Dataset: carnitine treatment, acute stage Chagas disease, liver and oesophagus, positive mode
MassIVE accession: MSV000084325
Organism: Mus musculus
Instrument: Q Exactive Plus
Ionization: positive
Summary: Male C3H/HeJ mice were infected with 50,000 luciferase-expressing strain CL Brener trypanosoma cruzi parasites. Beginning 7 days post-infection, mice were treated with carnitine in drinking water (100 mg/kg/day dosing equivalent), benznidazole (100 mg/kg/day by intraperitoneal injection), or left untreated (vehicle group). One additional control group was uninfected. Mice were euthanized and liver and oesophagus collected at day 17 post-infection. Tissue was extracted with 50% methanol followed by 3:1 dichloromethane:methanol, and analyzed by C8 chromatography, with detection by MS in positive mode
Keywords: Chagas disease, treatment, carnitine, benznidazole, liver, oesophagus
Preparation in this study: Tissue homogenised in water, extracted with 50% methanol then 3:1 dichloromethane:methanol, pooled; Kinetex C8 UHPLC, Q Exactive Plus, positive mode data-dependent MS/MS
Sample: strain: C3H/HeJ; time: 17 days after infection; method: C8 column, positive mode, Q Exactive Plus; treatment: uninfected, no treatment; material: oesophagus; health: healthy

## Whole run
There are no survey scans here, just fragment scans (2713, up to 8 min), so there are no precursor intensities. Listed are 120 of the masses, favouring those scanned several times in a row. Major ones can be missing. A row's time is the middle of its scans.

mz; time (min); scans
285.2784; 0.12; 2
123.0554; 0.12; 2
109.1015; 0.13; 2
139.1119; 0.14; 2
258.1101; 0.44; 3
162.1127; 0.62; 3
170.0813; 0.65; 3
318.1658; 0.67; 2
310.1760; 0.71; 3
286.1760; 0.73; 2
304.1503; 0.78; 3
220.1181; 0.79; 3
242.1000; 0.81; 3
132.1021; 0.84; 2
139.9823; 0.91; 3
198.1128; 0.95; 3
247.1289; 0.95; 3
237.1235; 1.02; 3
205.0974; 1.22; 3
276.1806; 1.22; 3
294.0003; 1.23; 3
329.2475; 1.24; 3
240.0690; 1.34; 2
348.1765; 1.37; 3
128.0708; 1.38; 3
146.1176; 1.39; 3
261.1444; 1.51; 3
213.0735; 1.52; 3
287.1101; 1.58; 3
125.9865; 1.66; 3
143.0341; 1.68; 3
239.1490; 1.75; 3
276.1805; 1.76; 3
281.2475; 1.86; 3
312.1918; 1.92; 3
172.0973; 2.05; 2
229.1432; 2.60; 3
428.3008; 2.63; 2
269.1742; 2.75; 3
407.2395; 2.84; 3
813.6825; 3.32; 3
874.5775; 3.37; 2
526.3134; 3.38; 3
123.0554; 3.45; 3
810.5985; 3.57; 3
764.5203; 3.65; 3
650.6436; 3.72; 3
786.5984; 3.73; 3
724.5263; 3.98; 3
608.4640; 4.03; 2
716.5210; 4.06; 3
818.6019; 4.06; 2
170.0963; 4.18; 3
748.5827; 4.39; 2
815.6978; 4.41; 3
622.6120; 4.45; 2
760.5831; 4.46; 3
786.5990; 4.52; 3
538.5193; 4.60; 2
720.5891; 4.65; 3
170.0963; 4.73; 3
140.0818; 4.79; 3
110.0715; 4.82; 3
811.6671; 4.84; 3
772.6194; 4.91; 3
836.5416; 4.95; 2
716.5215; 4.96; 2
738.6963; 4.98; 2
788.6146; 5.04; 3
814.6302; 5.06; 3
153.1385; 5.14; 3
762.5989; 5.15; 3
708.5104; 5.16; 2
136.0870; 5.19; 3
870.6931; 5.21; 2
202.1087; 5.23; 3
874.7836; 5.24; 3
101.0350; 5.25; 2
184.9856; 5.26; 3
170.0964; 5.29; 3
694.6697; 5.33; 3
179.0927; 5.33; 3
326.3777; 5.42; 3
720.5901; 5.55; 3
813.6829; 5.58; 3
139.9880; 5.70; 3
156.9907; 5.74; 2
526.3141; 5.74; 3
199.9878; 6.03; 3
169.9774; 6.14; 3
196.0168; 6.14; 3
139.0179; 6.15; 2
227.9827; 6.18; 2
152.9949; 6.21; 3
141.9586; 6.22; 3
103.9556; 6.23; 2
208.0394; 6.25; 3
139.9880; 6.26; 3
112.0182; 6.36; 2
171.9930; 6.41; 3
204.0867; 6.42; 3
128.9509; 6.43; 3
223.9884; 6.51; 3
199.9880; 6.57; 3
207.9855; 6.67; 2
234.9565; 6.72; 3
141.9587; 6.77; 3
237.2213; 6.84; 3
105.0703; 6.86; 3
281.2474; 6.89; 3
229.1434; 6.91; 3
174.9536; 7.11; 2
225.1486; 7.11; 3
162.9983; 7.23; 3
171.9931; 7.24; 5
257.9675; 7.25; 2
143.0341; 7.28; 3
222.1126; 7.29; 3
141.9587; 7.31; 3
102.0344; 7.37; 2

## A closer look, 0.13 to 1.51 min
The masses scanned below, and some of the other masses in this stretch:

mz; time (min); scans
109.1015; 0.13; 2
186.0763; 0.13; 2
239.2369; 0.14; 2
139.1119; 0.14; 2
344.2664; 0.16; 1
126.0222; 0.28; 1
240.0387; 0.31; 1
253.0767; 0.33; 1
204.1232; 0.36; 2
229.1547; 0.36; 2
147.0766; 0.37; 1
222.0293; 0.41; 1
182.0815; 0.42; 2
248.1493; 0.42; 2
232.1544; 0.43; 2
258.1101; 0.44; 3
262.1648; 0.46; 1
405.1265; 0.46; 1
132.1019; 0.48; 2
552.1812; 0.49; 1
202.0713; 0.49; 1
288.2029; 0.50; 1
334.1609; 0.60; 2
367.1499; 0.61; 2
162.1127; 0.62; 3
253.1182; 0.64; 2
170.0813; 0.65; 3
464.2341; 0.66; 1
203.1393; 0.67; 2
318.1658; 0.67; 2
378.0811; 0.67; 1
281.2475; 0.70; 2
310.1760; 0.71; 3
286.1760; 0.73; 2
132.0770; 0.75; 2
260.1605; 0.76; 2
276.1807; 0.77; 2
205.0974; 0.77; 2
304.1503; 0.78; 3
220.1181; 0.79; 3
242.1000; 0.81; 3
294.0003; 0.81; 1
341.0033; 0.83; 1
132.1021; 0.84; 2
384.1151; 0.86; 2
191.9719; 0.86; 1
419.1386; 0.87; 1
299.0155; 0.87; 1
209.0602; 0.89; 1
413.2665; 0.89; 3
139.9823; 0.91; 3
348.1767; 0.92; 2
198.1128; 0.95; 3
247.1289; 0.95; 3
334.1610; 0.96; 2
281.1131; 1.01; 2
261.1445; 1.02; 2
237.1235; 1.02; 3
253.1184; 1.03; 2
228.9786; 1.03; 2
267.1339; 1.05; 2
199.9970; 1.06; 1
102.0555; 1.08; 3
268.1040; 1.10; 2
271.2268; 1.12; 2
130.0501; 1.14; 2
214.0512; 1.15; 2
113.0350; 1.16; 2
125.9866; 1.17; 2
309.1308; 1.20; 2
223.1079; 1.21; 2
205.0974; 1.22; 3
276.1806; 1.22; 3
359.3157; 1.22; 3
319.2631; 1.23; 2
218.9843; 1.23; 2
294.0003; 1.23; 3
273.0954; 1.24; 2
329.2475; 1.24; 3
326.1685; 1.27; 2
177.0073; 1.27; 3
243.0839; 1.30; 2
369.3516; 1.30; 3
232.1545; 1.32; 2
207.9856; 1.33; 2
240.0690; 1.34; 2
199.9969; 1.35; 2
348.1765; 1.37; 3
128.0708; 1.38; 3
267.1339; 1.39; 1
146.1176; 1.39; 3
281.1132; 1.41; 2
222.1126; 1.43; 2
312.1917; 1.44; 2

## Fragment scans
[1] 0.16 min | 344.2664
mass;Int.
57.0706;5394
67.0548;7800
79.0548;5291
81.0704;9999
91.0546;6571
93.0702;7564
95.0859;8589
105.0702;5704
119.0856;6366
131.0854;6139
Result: Fragments with one fitting formula: 131.0854 C10H11+, 119.0856 C9H11+, 105.0702 C8H9+, 95.0859 C7H11+, 93.0702 C7H9+, 91.0546 C7H7+, 81.0704 C6H9+, 79.0548 C6H7+, 67.0548 C5H7+, 57.0706 C4H9+.

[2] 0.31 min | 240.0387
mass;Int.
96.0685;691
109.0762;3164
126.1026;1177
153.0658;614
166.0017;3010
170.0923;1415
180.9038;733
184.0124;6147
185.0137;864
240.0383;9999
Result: Not annotated.

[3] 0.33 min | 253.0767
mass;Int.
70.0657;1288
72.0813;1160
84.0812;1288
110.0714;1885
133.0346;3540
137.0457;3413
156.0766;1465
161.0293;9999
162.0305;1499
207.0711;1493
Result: Precursor loses CH2O2 to 207.0711. Fragments with one fitting formula: 110.0714 C5H8N3+, 84.0812 C5H10N+, 72.0813 C4H10N+, 70.0657 C4H8N+.

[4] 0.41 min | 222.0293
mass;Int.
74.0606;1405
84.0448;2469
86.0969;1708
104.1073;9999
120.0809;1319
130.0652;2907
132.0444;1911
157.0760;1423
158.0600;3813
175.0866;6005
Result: Likely Phosphocholine, C[N+](C)(C)CCOP(=O)([O-])O (C5H14NO4P, [M+K]+). Estimated probability 0.82.
Structure candidates for C5H14NO4P [M+K]+, most likely first:
  Phosphocholine, C[N+](C)(C)CCOP(=O)([O-])O (82%)
  other (18%)
Peak assignments:
  104.1073 C5H14NO+ choline
  86.0969 C5H12N+
  84.0448 C4H6NO+
  74.0606 C3H8NO+

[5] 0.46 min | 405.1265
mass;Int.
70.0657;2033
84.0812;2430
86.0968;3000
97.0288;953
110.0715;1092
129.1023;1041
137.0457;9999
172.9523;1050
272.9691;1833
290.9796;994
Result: Fragments with one fitting formula: 110.0715 C5H8N3+, 97.0288 C5H5O2+, 86.0968 C5H12N+, 84.0812 C5H10N+, 70.0657 C4H8N+.

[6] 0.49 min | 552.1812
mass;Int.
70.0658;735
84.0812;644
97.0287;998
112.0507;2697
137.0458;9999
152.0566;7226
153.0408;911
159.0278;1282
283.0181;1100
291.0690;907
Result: Fragments with one fitting formula: 112.0507 C4H6N3O+, 97.0287 C5H5O2+, 84.0812 C5H10N+, 70.0658 C4H8N+.

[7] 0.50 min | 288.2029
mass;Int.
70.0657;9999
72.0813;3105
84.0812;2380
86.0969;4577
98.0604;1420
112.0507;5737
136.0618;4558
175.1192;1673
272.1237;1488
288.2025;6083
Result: Ion C12H26N5O3+, likely [M+H]+ of C12H25N5O3; structure open. Estimated probability 0.81. Likely class: Carboxylic acids and derivatives.
Peak assignments:
  288.2025 C12H26N5O3+ precursor
  175.1192 C6H15N4O2+
  136.0618 C5H6N5+
  112.0507 C4H6N3O+
  98.0604 C5H8NO+
  86.0969 C5H12N+
  84.0812 C5H10N+
  72.0813 C4H10N+
  70.0657 C4H8N+

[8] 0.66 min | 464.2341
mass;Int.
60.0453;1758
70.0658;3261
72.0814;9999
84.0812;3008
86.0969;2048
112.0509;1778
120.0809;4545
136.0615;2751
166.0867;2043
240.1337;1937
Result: Ion C18H34N5O9+, likely [M+H]+ of C18H33N5O9; structure open. A better scan would help confirm this. Estimated probability 0.88.
Structure candidates for C18H33N5O9 [M+H]+, most likely first:
  CC(N)C(=O)NC(CO)C(=O)NC(C(=O)NC(CO)C(=O)NC(C(=O)O)C(C)O)C(C)C (in silico) (10%)
  other (90%)
Peak assignments:
  240.1337 C11H18N3O3+
  166.0867 C9H12NO2+
  120.0809 C8H10N+
  112.0509 C4H6N3O+
  86.0969 C5H12N+
  84.0812 C5H10N+
  72.0814 C4H10N+
  70.0658 C4H8N+
  60.0453 C2H6NO+

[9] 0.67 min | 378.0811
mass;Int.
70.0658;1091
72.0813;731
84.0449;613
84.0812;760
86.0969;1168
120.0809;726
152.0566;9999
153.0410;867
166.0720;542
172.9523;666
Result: [M+H]+ of C11H16N5O8P; a weak lead is COCC1OC(n2cnc3c(=O)[nH]c(N)nc32)C(O)C1OP(=O)(O)O or something close to it. Estimated probability 0.51.
Peak assignments:
  153.0410 C5H5N4O2+
  120.0809 C8H10N+
  86.0969 C5H12N+
  84.0812 C5H10N+
  84.0449 C4H6NO+
  72.0813 C4H10N+
  70.0658 C4H8N+

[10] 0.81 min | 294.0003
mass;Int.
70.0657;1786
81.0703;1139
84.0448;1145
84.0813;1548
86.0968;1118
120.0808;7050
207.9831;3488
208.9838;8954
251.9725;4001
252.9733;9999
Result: Fragments with one fitting formula: 86.0968 C5H12N+, 84.0813 C5H10N+, 84.0448 C4H6NO+, 81.0703 C6H9+, 70.0657 C4H8N+.

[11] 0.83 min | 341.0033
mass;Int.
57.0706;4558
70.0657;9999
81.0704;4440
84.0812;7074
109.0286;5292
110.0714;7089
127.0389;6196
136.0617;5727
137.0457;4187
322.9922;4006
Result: Fragments with one fitting formula: 110.0714 C5H8N3+, 109.0286 C6H5O2+, 84.0812 C5H10N+, 81.0704 C6H9+, 70.0657 C4H8N+, 57.0706 C4H9+.

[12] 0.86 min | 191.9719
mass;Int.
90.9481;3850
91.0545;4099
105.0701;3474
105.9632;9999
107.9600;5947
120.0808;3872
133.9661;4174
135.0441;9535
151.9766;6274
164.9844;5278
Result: No annotation.

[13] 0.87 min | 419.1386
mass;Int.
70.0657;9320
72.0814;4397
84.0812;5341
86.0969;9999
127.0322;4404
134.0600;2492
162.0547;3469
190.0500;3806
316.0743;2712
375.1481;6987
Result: Fragments with one fitting formula: 86.0969 C5H12N+, 84.0812 C5H10N+, 72.0814 C4H10N+, 70.0657 C4H8N+. Formula candidates: C19H23N4O5S+ 0.10.

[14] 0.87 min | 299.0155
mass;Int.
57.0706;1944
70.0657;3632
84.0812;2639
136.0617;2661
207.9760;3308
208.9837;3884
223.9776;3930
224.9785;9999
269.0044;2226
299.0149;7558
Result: Fragments with one fitting formula: 84.0812 C5H10N+, 70.0657 C4H8N+, 57.0706 C4H9+.

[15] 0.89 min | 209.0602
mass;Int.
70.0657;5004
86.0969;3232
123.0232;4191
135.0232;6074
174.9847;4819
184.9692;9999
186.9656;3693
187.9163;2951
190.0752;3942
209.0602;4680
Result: Fragments with one fitting formula: 86.0969 C5H12N+, 70.0657 C4H8N+.

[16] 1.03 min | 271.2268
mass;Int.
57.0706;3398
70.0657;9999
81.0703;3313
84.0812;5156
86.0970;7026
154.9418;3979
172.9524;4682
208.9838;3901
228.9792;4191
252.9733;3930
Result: Fragments with one fitting formula: 81.0703 C6H9+, 70.0657 C4H8N+, 57.0706 C4H9+.

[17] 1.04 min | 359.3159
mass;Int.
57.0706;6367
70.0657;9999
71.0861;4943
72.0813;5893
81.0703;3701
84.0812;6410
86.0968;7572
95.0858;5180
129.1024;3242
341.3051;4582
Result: Fragments with one fitting formula: 95.0858 C7H11+, 86.0968 C5H12N+, 84.0812 C5H10N+, 81.0703 C6H9+, 72.0813 C4H10N+, 71.0861 C5H11+, 70.0657 C4H8N+, 57.0706 C4H9+.

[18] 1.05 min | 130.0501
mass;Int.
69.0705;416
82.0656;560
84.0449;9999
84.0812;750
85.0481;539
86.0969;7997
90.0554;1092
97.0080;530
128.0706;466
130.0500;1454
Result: [M+H]+ of C5H7NO3; probably Pyroglutamic acid, O=C1CCC(C(=O)O)N1 or a near isomer. Estimated probability 0.77. Likely class: Carboxylic acids and derivatives.
Structure candidates for C5H7NO3 [M+H]+, most likely first:
  Pyroglutamic acid, O=C1CCC(C(=O)O)N1 (38%)
  4-hydroxy-2,3-dihydro-1H-pyrrole-2-carboxylic acid, O=C(O)C1CC(O)=CN1 (3%)
  other (59%)
Peak assignments:
  130.0500 C5H8NO3+ precursor
  84.0449 C4H6NO+

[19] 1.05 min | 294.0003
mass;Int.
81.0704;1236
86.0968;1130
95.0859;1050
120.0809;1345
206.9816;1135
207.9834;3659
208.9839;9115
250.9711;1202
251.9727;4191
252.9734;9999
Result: Fragments with one fitting formula: 86.0968 C5H12N+, 81.0704 C6H9+.

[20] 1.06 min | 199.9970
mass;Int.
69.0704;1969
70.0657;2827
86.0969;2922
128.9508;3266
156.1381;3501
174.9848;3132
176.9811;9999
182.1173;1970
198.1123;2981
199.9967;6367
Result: Reads as iron adduct ion (FeC2H9N4O2Na+). Estimated probability 0.93.

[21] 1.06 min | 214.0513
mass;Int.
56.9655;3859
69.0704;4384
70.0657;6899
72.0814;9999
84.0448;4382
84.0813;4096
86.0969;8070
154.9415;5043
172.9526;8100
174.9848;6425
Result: Not annotated.

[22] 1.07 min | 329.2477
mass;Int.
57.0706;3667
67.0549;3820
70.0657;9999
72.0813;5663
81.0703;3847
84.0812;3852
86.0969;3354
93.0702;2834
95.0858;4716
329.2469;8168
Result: Fragments with one fitting formula: 95.0858 C7H11+, 93.0702 C7H9+, 86.0969 C5H12N+, 84.0812 C5H10N+, 81.0703 C6H9+, 72.0813 C4H10N+, 70.0657 C4H8N+, 67.0549 C5H7+, 57.0706 C4H9+.

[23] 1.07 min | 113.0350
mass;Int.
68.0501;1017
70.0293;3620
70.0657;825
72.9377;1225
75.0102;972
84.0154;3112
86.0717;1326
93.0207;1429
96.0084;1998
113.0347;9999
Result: Ion C4H5N2O2+, likely [M+H]+ of C4H4N2O2; structure open.

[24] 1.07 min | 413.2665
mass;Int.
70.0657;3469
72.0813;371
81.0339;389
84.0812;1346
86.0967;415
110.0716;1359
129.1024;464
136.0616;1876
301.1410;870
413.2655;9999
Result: Fragments with one fitting formula: 110.0716 C5H8N3+, 86.0967 C5H12N+, 84.0812 C5H10N+, 81.0339 C5H5O+, 72.0813 C4H10N+, 70.0657 C4H8N+.

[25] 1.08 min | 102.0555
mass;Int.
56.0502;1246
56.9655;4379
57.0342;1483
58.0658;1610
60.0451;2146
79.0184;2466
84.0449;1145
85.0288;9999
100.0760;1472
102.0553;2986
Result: Ion C4H8NO2+, likely [M+H]+ of C4H7NO2; structure open. Estimated probability 0.72.
Structure candidates for C4H7NO2 [M+H]+, most likely first:
  Acetoacetamide, CC(=O)CC(N)=O (24%)
  other (76%)
Peak assignments:
  102.0553 C4H8NO2+ precursor
  85.0288 C4H5O2+
  84.0449 C4H6NO+
  60.0451 C2H6NO+
  58.0658 C3H8N+
  57.0342 C3H5O+
  56.0502 C3H6N+

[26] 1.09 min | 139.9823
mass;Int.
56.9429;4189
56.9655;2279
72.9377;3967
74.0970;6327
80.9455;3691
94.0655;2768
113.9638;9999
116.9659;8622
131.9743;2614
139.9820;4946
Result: Likely inorganic or metal-containing ion. Estimated probability 0.80.

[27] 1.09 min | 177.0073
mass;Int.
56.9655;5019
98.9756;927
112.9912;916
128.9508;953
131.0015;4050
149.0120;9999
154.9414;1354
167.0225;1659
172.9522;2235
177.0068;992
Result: Reads as iron adduct ion (FeC2H9N4O2+). Estimated probability 0.94.

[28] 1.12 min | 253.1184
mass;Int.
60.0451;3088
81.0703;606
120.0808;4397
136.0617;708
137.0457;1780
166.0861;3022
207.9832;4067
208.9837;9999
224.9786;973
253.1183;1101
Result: Composition C12H17N2O4+; not identified further.

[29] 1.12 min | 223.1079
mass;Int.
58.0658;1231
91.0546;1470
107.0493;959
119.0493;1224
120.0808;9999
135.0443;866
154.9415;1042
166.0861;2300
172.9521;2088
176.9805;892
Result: [M+H]+ of C11H14N2O3; a weak lead is Glycyl-phenylalanine, NCC(=O)NC(Cc1ccccc1)C(=O)O or something close to it. Estimated probability 0.56. Likely class: Carboxylic acids and derivatives.
Peak assignments:
  166.0861 C9H12NO2+
  135.0443 C8H7O2+
  120.0808 C8H10N+
  119.0493 C8H7O+
  107.0493 C7H7O+
  91.0546 C7H7+
  58.0658 C3H8N+

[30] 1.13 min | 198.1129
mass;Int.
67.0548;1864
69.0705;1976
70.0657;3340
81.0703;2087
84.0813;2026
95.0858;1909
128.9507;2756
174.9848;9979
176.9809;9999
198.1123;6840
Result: Composition C10H16NO3+; not identified further.

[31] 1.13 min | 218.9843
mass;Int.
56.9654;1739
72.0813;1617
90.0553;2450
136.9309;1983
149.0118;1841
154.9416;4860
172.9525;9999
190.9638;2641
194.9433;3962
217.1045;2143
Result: Likely inorganic or metal-containing ion. A better scan would help confirm this. Estimated probability 0.78.

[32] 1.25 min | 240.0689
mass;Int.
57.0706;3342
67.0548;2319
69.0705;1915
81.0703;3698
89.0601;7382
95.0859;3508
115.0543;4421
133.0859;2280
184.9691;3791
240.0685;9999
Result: Fragments with one fitting formula: 115.0543 C9H7+, 95.0859 C7H11+, 89.0601 C4H9O2+, 81.0703 C6H9+, 69.0705 C5H9+, 67.0548 C5H7+, 57.0706 C4H9+.

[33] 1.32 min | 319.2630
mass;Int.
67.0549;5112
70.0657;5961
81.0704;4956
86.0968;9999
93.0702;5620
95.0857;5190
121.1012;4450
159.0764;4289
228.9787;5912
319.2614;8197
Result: Fragments with one fitting formula: 121.1012 C9H13+, 95.0857 C7H11+, 93.0702 C7H9+, 86.0968 C5H12N+, 81.0704 C6H9+, 70.0657 C4H8N+, 67.0549 C5H7+.

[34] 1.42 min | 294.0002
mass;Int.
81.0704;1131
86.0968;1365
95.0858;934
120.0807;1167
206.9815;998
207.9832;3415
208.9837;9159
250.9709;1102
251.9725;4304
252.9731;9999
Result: Fragments with one fitting formula: 86.0968 C5H12N+, 81.0704 C6H9+.

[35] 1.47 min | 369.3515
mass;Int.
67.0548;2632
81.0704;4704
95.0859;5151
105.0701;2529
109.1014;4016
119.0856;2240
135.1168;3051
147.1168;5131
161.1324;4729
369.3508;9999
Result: Precursor ion composition C27H45+; no structure assigned.
Peak assignments:
  369.3508 C27H45+ precursor
  161.1324 C12H17+
  147.1168 C11H15+
  135.1168 C10H15+
  119.0856 C9H11+
  109.1014 C8H13+
  105.0701 C8H9+
  95.0859 C7H11+
  81.0704 C6H9+
  67.0548 C5H7+

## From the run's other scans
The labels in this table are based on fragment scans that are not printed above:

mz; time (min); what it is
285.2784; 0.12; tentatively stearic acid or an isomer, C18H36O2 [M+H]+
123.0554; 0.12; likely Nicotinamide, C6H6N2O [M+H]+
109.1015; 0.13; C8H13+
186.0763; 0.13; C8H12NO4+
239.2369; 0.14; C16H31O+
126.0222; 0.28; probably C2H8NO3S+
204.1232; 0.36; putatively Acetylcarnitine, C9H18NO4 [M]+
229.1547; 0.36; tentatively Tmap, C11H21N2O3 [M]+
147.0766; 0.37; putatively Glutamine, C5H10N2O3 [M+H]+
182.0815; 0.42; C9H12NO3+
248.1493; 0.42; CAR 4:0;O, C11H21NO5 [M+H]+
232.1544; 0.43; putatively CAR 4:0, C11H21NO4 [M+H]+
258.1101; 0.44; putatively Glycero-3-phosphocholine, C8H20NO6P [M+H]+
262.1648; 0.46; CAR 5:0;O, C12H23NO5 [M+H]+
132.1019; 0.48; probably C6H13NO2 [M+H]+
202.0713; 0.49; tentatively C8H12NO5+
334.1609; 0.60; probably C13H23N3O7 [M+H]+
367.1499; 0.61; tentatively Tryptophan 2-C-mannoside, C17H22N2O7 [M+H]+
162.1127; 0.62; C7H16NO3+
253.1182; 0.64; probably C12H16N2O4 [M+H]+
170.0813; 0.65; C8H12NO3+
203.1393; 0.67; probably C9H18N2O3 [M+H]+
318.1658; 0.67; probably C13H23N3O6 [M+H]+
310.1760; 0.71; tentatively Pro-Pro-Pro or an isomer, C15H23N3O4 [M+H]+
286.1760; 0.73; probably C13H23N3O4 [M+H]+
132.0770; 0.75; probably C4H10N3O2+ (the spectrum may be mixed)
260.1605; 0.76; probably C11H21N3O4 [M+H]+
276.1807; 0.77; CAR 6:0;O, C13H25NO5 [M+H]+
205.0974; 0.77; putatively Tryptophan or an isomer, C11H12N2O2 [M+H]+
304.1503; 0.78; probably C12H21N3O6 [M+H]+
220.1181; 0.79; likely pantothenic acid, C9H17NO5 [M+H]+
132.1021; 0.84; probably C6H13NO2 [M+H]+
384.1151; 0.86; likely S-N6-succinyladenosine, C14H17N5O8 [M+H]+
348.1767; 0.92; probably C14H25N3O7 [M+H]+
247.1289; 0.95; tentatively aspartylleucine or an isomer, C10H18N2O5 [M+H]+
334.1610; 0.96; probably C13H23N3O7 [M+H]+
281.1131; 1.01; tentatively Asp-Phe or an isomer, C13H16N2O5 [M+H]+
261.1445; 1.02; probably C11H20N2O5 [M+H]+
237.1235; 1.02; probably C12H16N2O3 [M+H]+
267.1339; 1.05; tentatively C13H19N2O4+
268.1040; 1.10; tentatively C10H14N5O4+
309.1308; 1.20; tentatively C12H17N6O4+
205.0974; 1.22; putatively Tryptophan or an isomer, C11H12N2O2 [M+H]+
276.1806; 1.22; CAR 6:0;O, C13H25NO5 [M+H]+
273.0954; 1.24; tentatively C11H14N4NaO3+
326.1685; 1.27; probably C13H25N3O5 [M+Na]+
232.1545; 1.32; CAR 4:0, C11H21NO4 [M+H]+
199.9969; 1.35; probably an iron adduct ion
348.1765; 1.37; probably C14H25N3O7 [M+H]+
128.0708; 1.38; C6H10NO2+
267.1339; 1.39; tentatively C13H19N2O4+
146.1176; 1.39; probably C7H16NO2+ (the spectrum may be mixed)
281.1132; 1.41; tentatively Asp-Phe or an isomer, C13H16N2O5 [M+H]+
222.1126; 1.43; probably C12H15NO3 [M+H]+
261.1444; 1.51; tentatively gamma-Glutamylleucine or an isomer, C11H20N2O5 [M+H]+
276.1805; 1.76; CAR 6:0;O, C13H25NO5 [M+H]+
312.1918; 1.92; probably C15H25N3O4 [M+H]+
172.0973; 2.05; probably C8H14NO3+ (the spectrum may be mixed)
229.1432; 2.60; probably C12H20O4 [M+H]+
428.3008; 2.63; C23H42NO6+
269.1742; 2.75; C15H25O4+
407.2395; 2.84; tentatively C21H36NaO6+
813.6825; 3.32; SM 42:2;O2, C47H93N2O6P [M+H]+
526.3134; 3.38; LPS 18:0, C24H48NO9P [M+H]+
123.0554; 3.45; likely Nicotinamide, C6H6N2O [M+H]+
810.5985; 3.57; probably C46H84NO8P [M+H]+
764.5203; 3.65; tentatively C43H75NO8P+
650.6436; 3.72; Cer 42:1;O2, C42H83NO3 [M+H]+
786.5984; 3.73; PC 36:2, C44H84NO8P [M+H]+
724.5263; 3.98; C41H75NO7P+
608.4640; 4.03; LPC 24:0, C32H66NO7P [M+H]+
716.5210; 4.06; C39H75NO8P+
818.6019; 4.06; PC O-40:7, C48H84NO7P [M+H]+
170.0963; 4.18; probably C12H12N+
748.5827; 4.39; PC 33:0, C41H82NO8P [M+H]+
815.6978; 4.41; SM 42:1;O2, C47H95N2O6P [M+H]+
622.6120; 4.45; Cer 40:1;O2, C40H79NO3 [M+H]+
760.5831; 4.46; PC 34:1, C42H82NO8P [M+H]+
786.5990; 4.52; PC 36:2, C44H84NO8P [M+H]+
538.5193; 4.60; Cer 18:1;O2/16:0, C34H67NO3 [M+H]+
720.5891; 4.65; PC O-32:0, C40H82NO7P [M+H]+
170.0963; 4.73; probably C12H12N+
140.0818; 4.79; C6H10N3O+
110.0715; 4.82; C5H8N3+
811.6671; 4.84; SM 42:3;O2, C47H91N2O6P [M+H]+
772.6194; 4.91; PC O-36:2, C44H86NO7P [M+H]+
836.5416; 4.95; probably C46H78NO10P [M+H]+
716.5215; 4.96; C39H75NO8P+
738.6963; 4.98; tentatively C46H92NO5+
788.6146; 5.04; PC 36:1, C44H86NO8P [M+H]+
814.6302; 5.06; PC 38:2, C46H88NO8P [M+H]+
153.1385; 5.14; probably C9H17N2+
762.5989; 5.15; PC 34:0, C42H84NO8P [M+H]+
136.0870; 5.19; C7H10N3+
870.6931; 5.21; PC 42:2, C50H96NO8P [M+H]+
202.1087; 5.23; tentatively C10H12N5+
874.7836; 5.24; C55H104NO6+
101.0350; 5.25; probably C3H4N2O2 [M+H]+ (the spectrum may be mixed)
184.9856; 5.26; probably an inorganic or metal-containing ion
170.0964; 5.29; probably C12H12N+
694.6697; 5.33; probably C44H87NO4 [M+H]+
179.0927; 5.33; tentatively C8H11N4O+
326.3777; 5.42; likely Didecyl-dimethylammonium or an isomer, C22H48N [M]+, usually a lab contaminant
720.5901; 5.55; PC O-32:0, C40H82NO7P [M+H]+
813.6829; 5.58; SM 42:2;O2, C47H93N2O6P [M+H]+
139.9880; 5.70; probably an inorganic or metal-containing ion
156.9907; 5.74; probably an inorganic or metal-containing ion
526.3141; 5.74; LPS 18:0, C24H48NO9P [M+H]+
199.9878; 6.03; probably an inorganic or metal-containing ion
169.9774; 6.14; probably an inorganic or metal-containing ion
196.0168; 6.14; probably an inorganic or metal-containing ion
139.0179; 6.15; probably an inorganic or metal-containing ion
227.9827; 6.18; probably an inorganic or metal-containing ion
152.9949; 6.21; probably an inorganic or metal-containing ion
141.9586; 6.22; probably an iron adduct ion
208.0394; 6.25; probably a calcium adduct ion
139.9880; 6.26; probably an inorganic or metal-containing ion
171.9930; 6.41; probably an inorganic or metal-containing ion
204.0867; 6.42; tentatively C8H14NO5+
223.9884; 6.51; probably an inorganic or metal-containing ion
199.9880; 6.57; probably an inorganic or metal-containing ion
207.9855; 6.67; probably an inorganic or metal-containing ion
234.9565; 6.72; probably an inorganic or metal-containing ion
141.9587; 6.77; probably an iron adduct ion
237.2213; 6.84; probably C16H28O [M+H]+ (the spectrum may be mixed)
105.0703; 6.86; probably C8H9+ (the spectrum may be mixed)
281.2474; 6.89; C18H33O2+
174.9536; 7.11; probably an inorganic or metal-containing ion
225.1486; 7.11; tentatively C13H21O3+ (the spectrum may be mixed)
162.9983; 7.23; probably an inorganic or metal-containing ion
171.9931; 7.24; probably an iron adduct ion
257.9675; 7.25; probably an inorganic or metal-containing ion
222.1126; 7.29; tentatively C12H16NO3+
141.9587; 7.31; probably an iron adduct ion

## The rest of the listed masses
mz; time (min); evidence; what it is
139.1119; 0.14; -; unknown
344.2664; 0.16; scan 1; unknown
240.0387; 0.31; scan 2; unknown
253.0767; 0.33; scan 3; unknown
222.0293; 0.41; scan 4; likely Phosphocholine, C5H14NO4P [M+K]+
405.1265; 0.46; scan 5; unknown
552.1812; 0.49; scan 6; unknown
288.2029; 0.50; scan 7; probably C12H25N5O3 [M+H]+
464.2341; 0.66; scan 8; probably C18H33N5O9 [M+H]+
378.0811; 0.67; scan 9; tentatively COCC1OC(n2cnc3c(=O)[nH]c(N)nc32)C(O)C1OP(=O)(O)O or an isomer, C11H16N5O8P [M+H]+
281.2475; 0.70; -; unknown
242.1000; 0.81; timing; probably [M+Na]+ of the molecule that gives 220.1181 (likely pantothenic acid)
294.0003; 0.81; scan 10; unknown
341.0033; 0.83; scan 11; unknown
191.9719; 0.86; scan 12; unknown
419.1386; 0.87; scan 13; unknown
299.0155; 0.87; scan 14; unknown
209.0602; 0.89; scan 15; unknown
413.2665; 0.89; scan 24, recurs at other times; unknown (perhaps background, or a peak's tail)
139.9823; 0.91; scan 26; probably an inorganic or metal-containing ion
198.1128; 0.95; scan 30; probably C10H16NO3+
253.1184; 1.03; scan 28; probably C12H17N2O4+
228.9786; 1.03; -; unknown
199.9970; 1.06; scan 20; probably an iron adduct ion
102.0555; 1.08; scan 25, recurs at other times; probably C4H7NO2 [M+H]+ (perhaps background, or a peak's tail)
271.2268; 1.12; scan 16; unknown
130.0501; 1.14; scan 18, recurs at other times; likely Pyroglutamic acid or an isomer, C5H7NO3 [M+H]+ (perhaps background, or a peak's tail)
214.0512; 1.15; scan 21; unknown
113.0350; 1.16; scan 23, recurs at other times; probably C4H4N2O2 [M+H]+ (perhaps background, or a peak's tail)
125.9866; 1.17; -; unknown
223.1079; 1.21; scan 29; tentatively Glycyl-phenylalanine or an isomer, C11H14N2O3 [M+H]+
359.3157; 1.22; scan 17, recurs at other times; unknown (perhaps background, or a peak's tail)
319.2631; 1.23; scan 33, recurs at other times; unknown (perhaps background, or a peak's tail)
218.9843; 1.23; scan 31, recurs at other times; probably an inorganic or metal-containing ion (perhaps background, or a peak's tail)
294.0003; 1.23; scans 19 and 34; unknown
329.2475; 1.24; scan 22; unknown
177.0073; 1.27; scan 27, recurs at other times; probably an iron adduct ion (perhaps background, or a peak's tail)
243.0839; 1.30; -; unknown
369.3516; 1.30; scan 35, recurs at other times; C27H45+ (perhaps background, or a peak's tail)
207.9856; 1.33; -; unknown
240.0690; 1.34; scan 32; unknown
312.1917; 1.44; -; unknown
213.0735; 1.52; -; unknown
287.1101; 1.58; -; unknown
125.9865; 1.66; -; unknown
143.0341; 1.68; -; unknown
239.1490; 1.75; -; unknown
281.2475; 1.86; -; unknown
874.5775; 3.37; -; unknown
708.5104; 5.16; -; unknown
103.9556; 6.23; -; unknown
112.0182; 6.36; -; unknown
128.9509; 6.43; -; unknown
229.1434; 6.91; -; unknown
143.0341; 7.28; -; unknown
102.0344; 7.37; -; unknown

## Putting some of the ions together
- At 0.79 min, 2 masses probably come from one molecule, likely pantothenic acid (C9H17NO5): 220.1181 [M+H]+ and 242.1000 [M+Na]+.